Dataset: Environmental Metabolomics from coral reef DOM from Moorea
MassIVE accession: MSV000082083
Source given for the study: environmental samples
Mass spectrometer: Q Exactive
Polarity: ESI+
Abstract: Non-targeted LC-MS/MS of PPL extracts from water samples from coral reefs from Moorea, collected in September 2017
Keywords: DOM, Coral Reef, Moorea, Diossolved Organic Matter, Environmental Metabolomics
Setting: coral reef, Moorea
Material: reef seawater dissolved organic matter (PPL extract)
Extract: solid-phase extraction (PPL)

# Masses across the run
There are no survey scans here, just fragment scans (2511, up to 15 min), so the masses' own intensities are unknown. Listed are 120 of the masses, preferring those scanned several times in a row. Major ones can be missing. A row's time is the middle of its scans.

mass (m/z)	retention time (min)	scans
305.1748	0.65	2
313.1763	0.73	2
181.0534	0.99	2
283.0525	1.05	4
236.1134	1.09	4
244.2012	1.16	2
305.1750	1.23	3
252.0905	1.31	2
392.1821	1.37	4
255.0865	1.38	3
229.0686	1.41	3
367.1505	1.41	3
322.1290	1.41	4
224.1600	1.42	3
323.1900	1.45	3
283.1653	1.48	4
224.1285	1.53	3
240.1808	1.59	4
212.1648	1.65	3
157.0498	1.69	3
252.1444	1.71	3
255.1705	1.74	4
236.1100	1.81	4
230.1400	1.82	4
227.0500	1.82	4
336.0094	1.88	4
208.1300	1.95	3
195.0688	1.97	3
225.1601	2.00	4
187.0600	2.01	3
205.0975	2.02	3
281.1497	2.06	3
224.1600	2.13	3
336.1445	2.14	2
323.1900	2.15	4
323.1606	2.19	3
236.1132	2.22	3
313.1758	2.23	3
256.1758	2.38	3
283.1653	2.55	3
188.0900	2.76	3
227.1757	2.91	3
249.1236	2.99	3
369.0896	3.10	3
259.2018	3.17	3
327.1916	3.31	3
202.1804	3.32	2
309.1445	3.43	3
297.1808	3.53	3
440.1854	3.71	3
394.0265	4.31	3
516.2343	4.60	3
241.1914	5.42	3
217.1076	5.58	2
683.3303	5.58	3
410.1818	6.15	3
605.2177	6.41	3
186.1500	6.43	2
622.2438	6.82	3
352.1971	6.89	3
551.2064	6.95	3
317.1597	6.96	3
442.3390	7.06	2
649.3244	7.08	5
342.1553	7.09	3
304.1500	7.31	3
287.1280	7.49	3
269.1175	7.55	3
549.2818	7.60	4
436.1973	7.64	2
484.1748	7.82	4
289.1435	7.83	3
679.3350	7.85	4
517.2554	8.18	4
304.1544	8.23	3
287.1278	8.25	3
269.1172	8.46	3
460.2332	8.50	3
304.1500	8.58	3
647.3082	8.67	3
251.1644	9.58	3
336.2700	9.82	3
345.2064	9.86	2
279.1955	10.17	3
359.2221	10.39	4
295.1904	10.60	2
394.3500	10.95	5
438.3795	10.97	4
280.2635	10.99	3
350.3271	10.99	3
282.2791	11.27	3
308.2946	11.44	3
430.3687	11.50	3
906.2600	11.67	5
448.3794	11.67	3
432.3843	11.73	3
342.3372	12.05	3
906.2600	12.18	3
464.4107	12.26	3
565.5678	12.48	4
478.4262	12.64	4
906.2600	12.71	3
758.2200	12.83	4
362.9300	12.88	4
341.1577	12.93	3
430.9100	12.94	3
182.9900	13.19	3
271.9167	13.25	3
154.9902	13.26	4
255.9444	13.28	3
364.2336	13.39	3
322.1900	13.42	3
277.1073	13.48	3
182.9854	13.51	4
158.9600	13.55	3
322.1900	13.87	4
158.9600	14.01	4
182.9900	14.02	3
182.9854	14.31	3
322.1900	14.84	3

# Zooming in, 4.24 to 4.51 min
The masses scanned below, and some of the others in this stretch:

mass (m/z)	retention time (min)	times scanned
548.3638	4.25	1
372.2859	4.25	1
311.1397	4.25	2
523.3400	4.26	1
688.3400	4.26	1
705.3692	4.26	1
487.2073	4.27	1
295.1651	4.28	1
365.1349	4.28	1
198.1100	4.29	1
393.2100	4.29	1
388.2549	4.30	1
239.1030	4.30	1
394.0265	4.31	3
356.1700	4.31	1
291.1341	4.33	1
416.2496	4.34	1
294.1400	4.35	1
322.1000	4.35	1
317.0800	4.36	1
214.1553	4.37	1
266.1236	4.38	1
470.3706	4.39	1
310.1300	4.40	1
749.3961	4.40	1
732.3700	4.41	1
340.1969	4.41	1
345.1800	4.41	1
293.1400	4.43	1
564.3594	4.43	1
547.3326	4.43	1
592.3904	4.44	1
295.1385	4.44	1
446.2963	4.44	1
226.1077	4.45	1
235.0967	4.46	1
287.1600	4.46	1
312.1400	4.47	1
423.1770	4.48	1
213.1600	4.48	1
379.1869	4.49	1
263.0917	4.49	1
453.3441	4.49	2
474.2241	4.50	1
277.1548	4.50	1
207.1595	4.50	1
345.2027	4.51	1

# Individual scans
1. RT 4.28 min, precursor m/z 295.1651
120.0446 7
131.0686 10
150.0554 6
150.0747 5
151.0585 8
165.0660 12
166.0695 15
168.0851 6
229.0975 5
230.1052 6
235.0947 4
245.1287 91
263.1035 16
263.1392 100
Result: Best ion formula, uncertain: C15H23N2O4+. Another ion of the same compound would help confirm this.
Peak formulas, by exact mass:
  120.0446: C7H6NO+ loss of C8H17NO3
  150.0554: C8H8NO2+ loss of C7H15NO2
  165.0660: C8H9N2O2+ loss of C7H14O2
  229.0975: C13H13N2O2+
  245.1287: C14H17N2O2+
  263.1392: C14H19N2O3+ loss of CH4O

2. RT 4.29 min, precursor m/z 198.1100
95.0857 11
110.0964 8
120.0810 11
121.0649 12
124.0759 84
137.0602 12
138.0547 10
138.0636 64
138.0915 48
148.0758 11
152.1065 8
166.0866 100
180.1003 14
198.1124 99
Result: C10H16NO3+; most likely C10H15NO3 as [M+H]+. No structure assigned.
Peak formulas, by exact mass:
  95.0857: C7H11+ loss of C3H5NO3
  110.0964: C7H12N+ loss of C3H4O3
  120.0810: C8H10N+ loss of C2H6O3
  121.0649: C8H9O+ loss of C2H7NO2
  124.0759: C7H10NO+ loss of C3H6O2
  137.0602: C8H9O2+ loss of C2H7NO
  138.0547: C7H8NO2+ loss of C3H8O
  138.0915: C8H12NO+ loss of C2H4O2
  148.0758: C9H10NO+
  152.1065: C9H14NO+ loss of CH2O2
  166.0866: C9H12NO2+ loss of CH4O
  198.1124: C10H16NO3+ (precursor)

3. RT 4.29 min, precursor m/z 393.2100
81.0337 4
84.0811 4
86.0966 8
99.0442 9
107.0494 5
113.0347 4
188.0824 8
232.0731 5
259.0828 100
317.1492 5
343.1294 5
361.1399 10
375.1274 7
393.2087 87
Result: Best ion formula, uncertain: C16H34NaO9+. Another ion of the same compound would help confirm this.

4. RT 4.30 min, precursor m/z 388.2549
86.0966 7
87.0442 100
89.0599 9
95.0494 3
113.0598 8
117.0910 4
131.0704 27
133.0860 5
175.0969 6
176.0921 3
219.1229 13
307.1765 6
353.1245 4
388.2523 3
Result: [M+NH4]+ of C16H34O9; best candidate, uncertain: Octaethylene glycol, OCCOCCOCCOCCOCCOCCOCCOCCO. Likely class: Organooxygen compounds.
Ranked candidates for C16H34O9 [M+NH4]+:
  Octaethylene glycol, OCCOCCOCCOCCOCCOCCOCCOCCO: 58%
  none of these: 42%
Peak formulas, by exact mass:
  87.0442: C4H7O2+
  89.0599: C4H9O2+
  113.0598: C6H9O2+
  131.0704: C6H11O3+
  133.0860: C6H13O3+
  175.0969: C8H15O4+
  307.1765: C14H27O7+
  388.2523: C16H38NO9+ (precursor)

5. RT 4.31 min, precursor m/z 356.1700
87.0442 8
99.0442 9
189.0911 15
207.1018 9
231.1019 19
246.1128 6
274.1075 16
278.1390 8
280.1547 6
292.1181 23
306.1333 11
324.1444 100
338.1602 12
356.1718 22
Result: The ion is C17H26NO7+.
Peak formulas, by exact mass:
  87.0442: C4H7O2+
  99.0442: C5H7O2+
  189.0911: C12H13O2+ loss of C5H13NO5
  207.1018: C12H15O3+ loss of C5H11NO4
  231.1019: C14H15O3+
  246.1128: C14H16NO3+
  274.1075: C15H16NO4+
  278.1390: C15H20NO4+ loss of C2H6O3
  280.1547: C15H22NO4+ loss of C2H4O3
  292.1181: C15H18NO5+
  306.1333: C16H20NO5+
  324.1444: C16H22NO6+ loss of CH4O
  338.1602: C17H24NO6+ loss of H2O
  356.1718: C17H26NO7+ (precursor)

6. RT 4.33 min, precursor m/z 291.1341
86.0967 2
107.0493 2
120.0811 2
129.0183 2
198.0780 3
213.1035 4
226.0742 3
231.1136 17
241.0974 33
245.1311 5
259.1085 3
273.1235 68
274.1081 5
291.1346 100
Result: C15H19N2O4+; most likely C15H18N2O4 as [M+H]+. No structure assigned.
Ranked candidates for C15H18N2O4 [M+H]+:
  Limazepine B1, CCC1=CN2C(=O)c3ccc(OC)c(O)c3NC(O)C2C1: 11%
  COC1=C(C)C(=O)C2=C(C1=O)C(C)C1(O)C3C(CN21)N3C (in silico): 5%
  COC1=C(C)C(=O)C2=C(C1=O)C(CO)C1C3C(CN21)N3C: 3%
  none of these: 81%
Peak formulas, by exact mass:
  213.1035: C13H13N2O+ loss of C2H6O3
  231.1136: C13H15N2O2+ loss of C2H4O2
  241.0974: C14H13N2O2+
  259.1085: C14H15N2O3+ loss of CH4O
  273.1235: C15H17N2O3+ loss of H2O
  274.1081: C15H16NO4+ loss of NH3
  291.1346: C15H19N2O4+ (precursor)

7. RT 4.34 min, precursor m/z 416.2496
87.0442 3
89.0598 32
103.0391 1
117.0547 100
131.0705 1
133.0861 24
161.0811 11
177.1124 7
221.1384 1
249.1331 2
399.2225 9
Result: Tentatively COC(=O)COCCOCCOCCOCCOCCOCCOCCO or a related isomer (C17H34O10, [M+NH4]+). Likely class: Carboxylic acids and derivatives.
Ranked candidates for C17H34O10 [M+NH4]+:
  COC(=O)COCCOCCOCCOCCOCCOCCOCCO: 38%
  none of these: 62%
Peak formulas, by exact mass:
  89.0598: C4H9O2+
  117.0547: C5H9O3+
  133.0861: C6H13O3+
  161.0811: C7H13O4+
  177.1124: C8H17O4+
  399.2225: C17H35O10+ loss of NH3

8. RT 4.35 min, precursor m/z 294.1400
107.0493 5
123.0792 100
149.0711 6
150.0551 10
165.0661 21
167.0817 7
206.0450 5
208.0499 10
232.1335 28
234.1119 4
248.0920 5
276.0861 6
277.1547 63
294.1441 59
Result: No confident formula. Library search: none.

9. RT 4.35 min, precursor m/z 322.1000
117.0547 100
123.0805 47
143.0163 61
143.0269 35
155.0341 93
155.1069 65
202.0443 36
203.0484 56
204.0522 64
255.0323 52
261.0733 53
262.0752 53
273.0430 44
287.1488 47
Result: By mass alone: 155.0341 C7H7O4+, 117.0547 C5H9O3+. No confident formula. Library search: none.

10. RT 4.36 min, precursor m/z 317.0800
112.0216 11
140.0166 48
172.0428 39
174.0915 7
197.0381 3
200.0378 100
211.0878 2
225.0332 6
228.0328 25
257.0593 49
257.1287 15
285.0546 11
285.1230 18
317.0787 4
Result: C12H17N2O6S+; most likely C12H16N2O6S as [M+H]+. No structure assigned. Likely class: Carboxylic acids and derivatives.
Ranked candidates for C12H16N2O6S [M+H]+:
  COC(=O)CNC(=O)C1CSC2(C(=O)OC)CCC(=O)N12 (in silico): 11%
  none of these: 89%
Peak formulas, by exact mass:
  112.0216: C5H6NS+
  140.0166: C6H6NOS+ loss of C6H11NO5
  172.0428: C7H10NO2S+ loss of C5H7NO4
  174.0915: C11H12NO+ loss of CH5NO5S
  200.0378: C8H10NO3S+ loss of C4H7NO3
  225.0332: C9H9N2O3S+ loss of C3H8O3
  228.0328: C9H10NO4S+ loss of C3H7NO2
  257.0593: C10H13N2O4S+ loss of C2H4O2
  285.0546: C11H13N2O5S+ loss of CH4O
  317.0787: C12H17N2O6S+ (precursor)

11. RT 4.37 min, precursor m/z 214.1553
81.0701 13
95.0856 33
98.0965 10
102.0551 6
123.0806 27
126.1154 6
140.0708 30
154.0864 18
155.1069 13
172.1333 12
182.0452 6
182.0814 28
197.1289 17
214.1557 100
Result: C10H20N3O2+; most likely C10H19N3O2 as [M+H]+. No structure assigned.
Peak formulas, by exact mass:
  81.0701: C6H9+ loss of C4H11N3O2
  95.0856: C7H11+ loss of C3H9N3O2
  98.0965: C6H12N+ loss of C4H8N2O2
  102.0551: C4H8NO2+ loss of C6H12N2
  123.0806: C8H11O+ loss of C2H9N3O
  140.0708: C7H10NO2+ loss of C3H10N2
  154.0864: C8H12NO2+ loss of C2H8N2
  155.1069: C9H15O2+ loss of CH5N3
  172.1333: C9H18NO2+ loss of CH2N2
  197.1289: C10H17N2O2+ loss of NH3
  214.1557: C10H20N3O2+ (precursor)

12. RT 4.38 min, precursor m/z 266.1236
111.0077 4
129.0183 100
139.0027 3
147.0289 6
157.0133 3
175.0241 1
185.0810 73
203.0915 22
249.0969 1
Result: [M+NH4]+ of C10H16O7; best candidate, uncertain: 2-(2-butoxy-2-oxoethyl)-2-hydroxybutanedioic acid, CCCCOC(=O)CC(O)(CC(=O)O)C(=O)O. Likely class: Carboxylic acids and derivatives.
Ranked candidates for C10H16O7 [M+NH4]+:
  2-(2-butoxy-2-oxoethyl)-2-hydroxybutanedioic acid, CCCCOC(=O)CC(O)(CC(=O)O)C(=O)O: 60%
  none of these: 40%
Peak formulas, by exact mass:
  129.0183: C5H5O4+
  147.0289: C5H7O5+ loss of C5H13NO2
  185.0810: C9H13O4+
  203.0915: C9H15O5+ loss of CH5NO2

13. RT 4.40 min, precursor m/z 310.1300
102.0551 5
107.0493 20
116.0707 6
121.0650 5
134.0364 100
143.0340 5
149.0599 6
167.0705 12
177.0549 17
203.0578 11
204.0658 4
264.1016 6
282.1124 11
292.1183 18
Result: C15H20NO6+; most likely C15H19NO6 as [M+H]+. No structure assigned.
Peak formulas, by exact mass:
  102.0551: C4H8NO2+
  107.0493: C7H7O+
  116.0707: C5H10NO2+ loss of C10H10O4
  121.0650: C8H9O+ loss of C7H11NO5
  134.0364: C8H6O2+•
  143.0340: C6H7O4+ loss of C9H13NO2
  149.0599: C9H9O2+ loss of C6H11NO4
  167.0705: C9H11O3+ loss of C6H9NO3
  177.0549: C10H9O3+ loss of C5H11NO3
  203.0578: C11H9NO3+•
  292.1183: C15H18NO5+ loss of H2O

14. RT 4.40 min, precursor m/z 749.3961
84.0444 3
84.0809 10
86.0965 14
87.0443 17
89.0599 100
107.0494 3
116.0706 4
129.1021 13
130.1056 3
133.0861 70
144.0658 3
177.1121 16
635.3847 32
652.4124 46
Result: Best ion formula, uncertain: C28H65N2O18S+. Another ion of the same compound would help confirm this.
Peak formulas, by exact mass:
  84.0809: C5H10N+
  86.0965: C5H12N+
  87.0443: C4H7O2+
  89.0599: C4H9O2+
  129.1021: C6H13N2O+
  133.0861: C6H13O3+
  177.1121: C8H17O4+

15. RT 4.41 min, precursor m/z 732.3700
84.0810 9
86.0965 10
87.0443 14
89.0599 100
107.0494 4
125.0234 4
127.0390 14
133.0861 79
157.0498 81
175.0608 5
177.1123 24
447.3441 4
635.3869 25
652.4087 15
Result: [M+NH4]+ of C28H58O18S; best candidate, uncertain: O=S(=O)(O)OCCOCCOCCOCCOCCOCCOCCOCCOCCOCCOCCOCCOCCOCCO.
Ranked candidates for C28H58O18S [M+NH4]+:
  O=S(=O)(O)OCCOCCOCCOCCOCCOCCOCCOCCOCCOCCOCCOCCOCCOCCO: 63%
  none of these: 37%
Peak formulas, by exact mass:
  87.0443: C4H7O2+
  89.0599: C4H9O2+
  125.0234: C6H5O3+
  127.0390: C6H7O3+
  133.0861: C6H13O3+
  157.0498: C7H9O4+
  175.0608: C7H11O5+
  177.1123: C8H17O4+
  635.3869: C28H59O15+ loss of H3NO3S

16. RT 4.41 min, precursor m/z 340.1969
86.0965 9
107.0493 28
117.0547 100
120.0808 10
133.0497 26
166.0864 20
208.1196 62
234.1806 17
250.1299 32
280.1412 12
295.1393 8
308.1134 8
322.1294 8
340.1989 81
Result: Best ion formula, uncertain: C14H30NO8+. This scan alone may not settle the call.
Peak formulas, by exact mass:
  86.0965: C5H12N+
  107.0493: C7H7O+
  117.0547: C5H9O3+
  120.0808: C8H10N+
  133.0497: C5H9O4+
  166.0864: C9H12NO2+
  295.1393: C12H23O8+ loss of C2H7N
  340.1989: C14H30NO8+ (precursor)

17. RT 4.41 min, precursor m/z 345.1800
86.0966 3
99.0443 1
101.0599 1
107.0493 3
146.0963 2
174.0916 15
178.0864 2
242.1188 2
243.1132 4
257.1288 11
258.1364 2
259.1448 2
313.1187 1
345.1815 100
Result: C19H25N2O4+; most likely C19H24N2O4 as [M+H]+. No structure assigned.
Peak formulas, by exact mass:
  86.0966: C5H12N+
  99.0443: C5H7O2+
  101.0599: C5H9O2+
  107.0493: C7H7O+
  146.0963: C10H12N+ loss of C9H13NO4
  174.0916: C11H12NO+ loss of C8H13NO3
  178.0864: C10H12NO2+ loss of C9H13NO2
  242.1188: C15H16NO2+ loss of C4H9NO2
  243.1132: C14H15N2O2+ loss of C5H10O2
  257.1288: C15H17N2O2+ loss of C4H8O2
  258.1364: C15H18N2O2+•
  259.1448: C15H19N2O2+ loss of C4H6O2
  345.1815: C19H25N2O4+ (precursor)

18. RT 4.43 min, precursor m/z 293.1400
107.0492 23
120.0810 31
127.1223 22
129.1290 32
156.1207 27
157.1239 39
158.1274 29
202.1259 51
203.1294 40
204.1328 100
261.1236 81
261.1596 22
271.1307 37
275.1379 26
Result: By mass alone: 120.0810 C8H10N+, 107.0492 C7H7O+. Possible markers: 120.0810 (phenylalanine immonium). No confident formula. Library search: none.

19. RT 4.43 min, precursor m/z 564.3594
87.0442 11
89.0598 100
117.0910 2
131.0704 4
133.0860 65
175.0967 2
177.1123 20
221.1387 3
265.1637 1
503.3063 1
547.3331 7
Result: Level 2: dodecaethylene glycol | C24H50O13 | [M+NH4]+ | OCCOCCOCCOCCOCCOCCOCCOCCOCCOCCOCCOCCO. (Organic oxygen compounds > Organooxygen compounds).
Peak formulas, by exact mass:
  87.0442: C4H7O2+
  89.0598: C4H9O2+ from *CCOCCO
  117.0910: C6H13O2+
  131.0704: C6H11O3+
  133.0860: C6H13O3+ from *CCOCCOCCO
  175.0967: C8H15O4+
  177.1123: C8H17O4+ from *CCOCCOCCOCCO
  221.1387: C10H21O5+ from *CCOCCOCCOCCOCCO
  503.3063: C22H47O12+ from *OCCOCCOCCOCCOCCOCCOCCOCCOCCOCCOCCO
  547.3331: C24H51O13+ loss of NH3

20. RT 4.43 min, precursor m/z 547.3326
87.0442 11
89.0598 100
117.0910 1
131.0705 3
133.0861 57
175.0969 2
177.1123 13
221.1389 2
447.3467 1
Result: Comes out with scan 19, and together they fit one molecule, C24H50O13, as [M+NH4]+ there and [M+H]+ here. Likely dodecaethylene glycol, OCCOCCOCCOCCOCCOCCOCCOCCOCCOCCOCCOCCO (C24H50O13, [M+H]+). Likely class: Organooxygen compounds.
Ranked candidates for C24H50O13 [M+H]+:
  dodecaethylene glycol, OCCOCCOCCOCCOCCOCCOCCOCCOCCOCCOCCOCCO: 84%
  none of these: 16%
Peak formulas, by exact mass:
  87.0442: C4H7O2+
  89.0598: C4H9O2+ from *CCOCCO
  133.0861: C6H13O3+ from *CCOCCOCCO
  177.1123: C8H17O4+ from *CCOCCOCCOCCO

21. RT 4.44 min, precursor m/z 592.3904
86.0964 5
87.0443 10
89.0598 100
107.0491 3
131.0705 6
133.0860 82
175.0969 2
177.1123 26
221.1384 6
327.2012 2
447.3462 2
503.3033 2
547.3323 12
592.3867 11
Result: C26H58NO13+; most likely C26H54O13 as [M+NH4]+. No structure assigned. Likely class: Organooxygen compounds.
Ranked candidates for C26H54O13 [M+NH4]+:
  CCOCCOCCOCCOCCOCCOCCOCCOCCOCCOCCOCCOCCO: 43%
  OCCOCCOCCOCCOCCOCCCCOCCOCCOCCOCCOCCOCCO: 5%
  none of these: 52%
Peak formulas, by exact mass:
  87.0443: C4H7O2+
  89.0598: C4H9O2+
  131.0705: C6H11O3+
  133.0860: C6H13O3+
  177.1123: C8H17O4+
  221.1384: C10H21O5+
  547.3323: C24H51O13+ loss of C2H7N
  592.3867: C26H58NO13+ (precursor)

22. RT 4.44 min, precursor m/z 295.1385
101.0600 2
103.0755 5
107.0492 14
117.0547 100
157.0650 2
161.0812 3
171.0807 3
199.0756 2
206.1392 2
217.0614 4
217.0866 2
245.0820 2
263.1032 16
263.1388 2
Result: C12H23O8+; most likely C12H22O8 as [M+H]+. No structure assigned. This scan alone may not settle the call.
Ranked candidates for C12H22O8 [M+H]+:
  COC(=O)COCCOCCOCCOCC(=O)OC: 15%
  O=C(O)CCOCCOCCOCCOCCC(=O)O: 5%
  none of these: 80%
Peak formulas, by exact mass:
  103.0755: C5H11O2+ loss of C7H12O6
  107.0492: C7H7O+
  117.0547: C5H9O3+ loss of C7H14O5

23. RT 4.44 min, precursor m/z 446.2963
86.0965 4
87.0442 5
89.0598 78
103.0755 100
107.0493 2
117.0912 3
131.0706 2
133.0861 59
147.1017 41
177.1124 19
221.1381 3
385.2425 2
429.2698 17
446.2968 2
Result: C19H44NO10+; most likely C19H40O10 as [M+NH4]+. No structure assigned. Likely class: Organooxygen compounds.
Ranked candidates for C19H40O10 [M+NH4]+:
  nonaethylene glycol monomethyl ether, COCCOCCOCCOCCOCCOCCOCCOCCOCCO: 50%
  none of these: 50%
Peak formulas, by exact mass:
  87.0442: C4H7O2+
  89.0598: C4H9O2+
  103.0755: C5H11O2+
  133.0861: C6H13O3+
  147.1017: C7H15O3+
  177.1124: C8H17O4+
  429.2698: C19H41O10+ loss of NH3
  446.2968: C19H44NO10+ (precursor)

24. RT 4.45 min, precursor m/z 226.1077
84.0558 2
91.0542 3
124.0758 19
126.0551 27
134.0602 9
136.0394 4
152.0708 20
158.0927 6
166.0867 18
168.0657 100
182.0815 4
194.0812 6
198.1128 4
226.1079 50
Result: The ion is C11H16NO4+.
Peak formulas, by exact mass:
  124.0758: C7H10NO+ loss of C4H6O3
  126.0551: C6H8NO2+ loss of C5H8O2
  134.0602: C8H8NO+ loss of C3H8O3
  152.0708: C8H10NO2+ loss of C3H6O2
  166.0867: C9H12NO2+ loss of C2H4O2
  168.0657: C8H10NO3+ loss of C3H6O
  194.0812: C10H12NO3+ loss of CH4O
  226.1079: C11H16NO4+ (precursor)

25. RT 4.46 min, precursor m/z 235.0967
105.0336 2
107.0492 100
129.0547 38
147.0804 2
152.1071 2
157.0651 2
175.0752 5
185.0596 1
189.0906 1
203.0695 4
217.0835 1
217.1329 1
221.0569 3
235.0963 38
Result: The ion is C13H15O4+.
Peak formulas, by exact mass:
  107.0492: C7H7O+ loss of C6H8O3
  129.0547: C6H9O3+ loss of C7H6O
  175.0752: C11H11O2+ loss of C2H4O2
  235.0963: C13H15O4+ (precursor)

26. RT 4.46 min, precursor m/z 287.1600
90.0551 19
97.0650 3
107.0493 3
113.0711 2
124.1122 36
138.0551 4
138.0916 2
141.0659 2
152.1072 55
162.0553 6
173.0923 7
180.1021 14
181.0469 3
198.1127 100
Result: Candidate ion formulas, none certain: C13H23N2O5+ 0.63. The first would be C13H22N2O5 as [M+H]+. Under C13H23N2O5+: assigned product ions: 198.1127 C10H16NO3+, 180.1021 C10H14NO2+, 173.0923 C7H13N2O3+, 152.1072 C9H14NO+, 124.1122 C8H14N+, 90.0551 C3H8NO2+. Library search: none. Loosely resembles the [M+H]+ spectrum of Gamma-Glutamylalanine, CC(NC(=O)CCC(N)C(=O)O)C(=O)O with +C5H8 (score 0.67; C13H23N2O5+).

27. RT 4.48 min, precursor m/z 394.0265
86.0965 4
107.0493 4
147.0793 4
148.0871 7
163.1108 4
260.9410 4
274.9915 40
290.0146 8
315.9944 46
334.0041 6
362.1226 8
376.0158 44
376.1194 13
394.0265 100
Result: Precursor loses H2O to 376.0158. Candidate ion formulas, none certain: C16H13ClN3O5S+ 0.64. The first would be C16H12ClN3O5S as [M+H]+. Under C16H13ClN3O5S+: assigned ions: 376.0158 C16H11ClN3O4S+, 334.0041 C14H9ClN3O3S+, 315.9944 C14H7ClN3O2S+, 290.0146 C13H9ClN3OS+, 148.0871 C8H10N3+, 107.0493 C7H7O+. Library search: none.

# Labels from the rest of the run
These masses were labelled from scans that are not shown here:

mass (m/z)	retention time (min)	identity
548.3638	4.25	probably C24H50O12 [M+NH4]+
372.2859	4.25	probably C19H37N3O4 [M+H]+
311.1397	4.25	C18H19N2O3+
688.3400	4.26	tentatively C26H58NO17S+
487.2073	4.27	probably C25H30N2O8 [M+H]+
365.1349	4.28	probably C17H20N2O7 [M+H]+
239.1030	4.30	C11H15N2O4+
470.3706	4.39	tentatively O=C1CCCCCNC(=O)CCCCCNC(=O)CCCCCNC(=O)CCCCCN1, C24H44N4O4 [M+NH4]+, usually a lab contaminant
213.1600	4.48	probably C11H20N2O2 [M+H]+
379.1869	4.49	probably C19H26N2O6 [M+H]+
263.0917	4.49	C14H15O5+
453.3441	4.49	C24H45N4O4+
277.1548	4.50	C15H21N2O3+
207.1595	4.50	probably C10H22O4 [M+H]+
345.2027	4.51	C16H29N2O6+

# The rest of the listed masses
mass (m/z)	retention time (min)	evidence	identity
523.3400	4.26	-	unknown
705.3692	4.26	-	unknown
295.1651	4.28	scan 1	tentatively C15H23N2O4+
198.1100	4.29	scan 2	probably C10H15NO3 [M+H]+
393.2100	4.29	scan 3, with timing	probably [M+Na]+ of the molecule that gives 388.2549 (tentatively Octaethylene glycol), usually a lab contaminant
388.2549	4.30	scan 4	tentatively Octaethylene glycol, C16H34O9 [M+NH4]+, usually a lab contaminant
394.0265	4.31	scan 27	unknown
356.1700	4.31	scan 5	C17H26NO7+
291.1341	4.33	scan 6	probably C15H18N2O4 [M+H]+
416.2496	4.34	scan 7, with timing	tentatively COC(=O)COCCOCCOCCOCCOCCOCCOCCO or an isomer, C17H34O10 [M+NH4]+, usually a lab contaminant, though it may just be [M+2Na-H]+ of the molecule that gives 372.2859 (C19H37N3O4)
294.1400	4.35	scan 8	unknown
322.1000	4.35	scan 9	unknown
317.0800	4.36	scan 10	probably C12H16N2O6S [M+H]+
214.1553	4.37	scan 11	probably C10H19N3O2 [M+H]+
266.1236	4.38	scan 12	tentatively 2-(2-butoxy-2-oxoethyl)-2-hydroxybutanedioic acid, C10H16O7 [M+NH4]+
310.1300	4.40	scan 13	probably C15H19NO6 [M+H]+
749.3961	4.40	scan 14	tentatively C28H65N2O18S+
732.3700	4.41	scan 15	tentatively O=S(=O)(O)OCCOCCOCCOCCOCCOCCOCCOCCOCCOCCOCCOCCOCCOCCO, C28H58O18S [M+NH4]+, usually a lab contaminant
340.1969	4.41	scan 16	tentatively C14H30NO8+
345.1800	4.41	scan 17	probably C19H24N2O4 [M+H]+
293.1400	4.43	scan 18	unknown
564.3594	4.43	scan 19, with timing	probably [M+NH4]+ of the molecule that gives 547.3326 (likely dodecaethylene glycol), usually a lab contaminant
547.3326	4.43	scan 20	likely dodecaethylene glycol, C24H50O13 [M+H]+, usually a lab contaminant
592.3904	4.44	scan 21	probably C26H54O13 [M+NH4]+
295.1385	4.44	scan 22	probably C12H22O8 [M+H]+
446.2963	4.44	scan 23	probably C19H40O10 [M+NH4]+, in a PEG-type series, so probably a contaminant
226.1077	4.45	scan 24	C11H16NO4+
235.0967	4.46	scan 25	C13H15O4+
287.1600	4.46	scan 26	unknown
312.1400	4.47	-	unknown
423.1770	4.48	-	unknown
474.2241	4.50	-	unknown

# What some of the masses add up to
- At 4.30 min, 2 masses probably come from one molecule, tentatively Octaethylene glycol (C16H34O9), usually a lab contaminant: 388.2549 [M+NH4]+ and 393.2100 [M+Na]+.
- At 4.43 min, 2 masses probably come from one molecule, likely dodecaethylene glycol (C24H50O13), usually a lab contaminant: 547.3326 [M+H]+ and 564.3594 [M+NH4]+.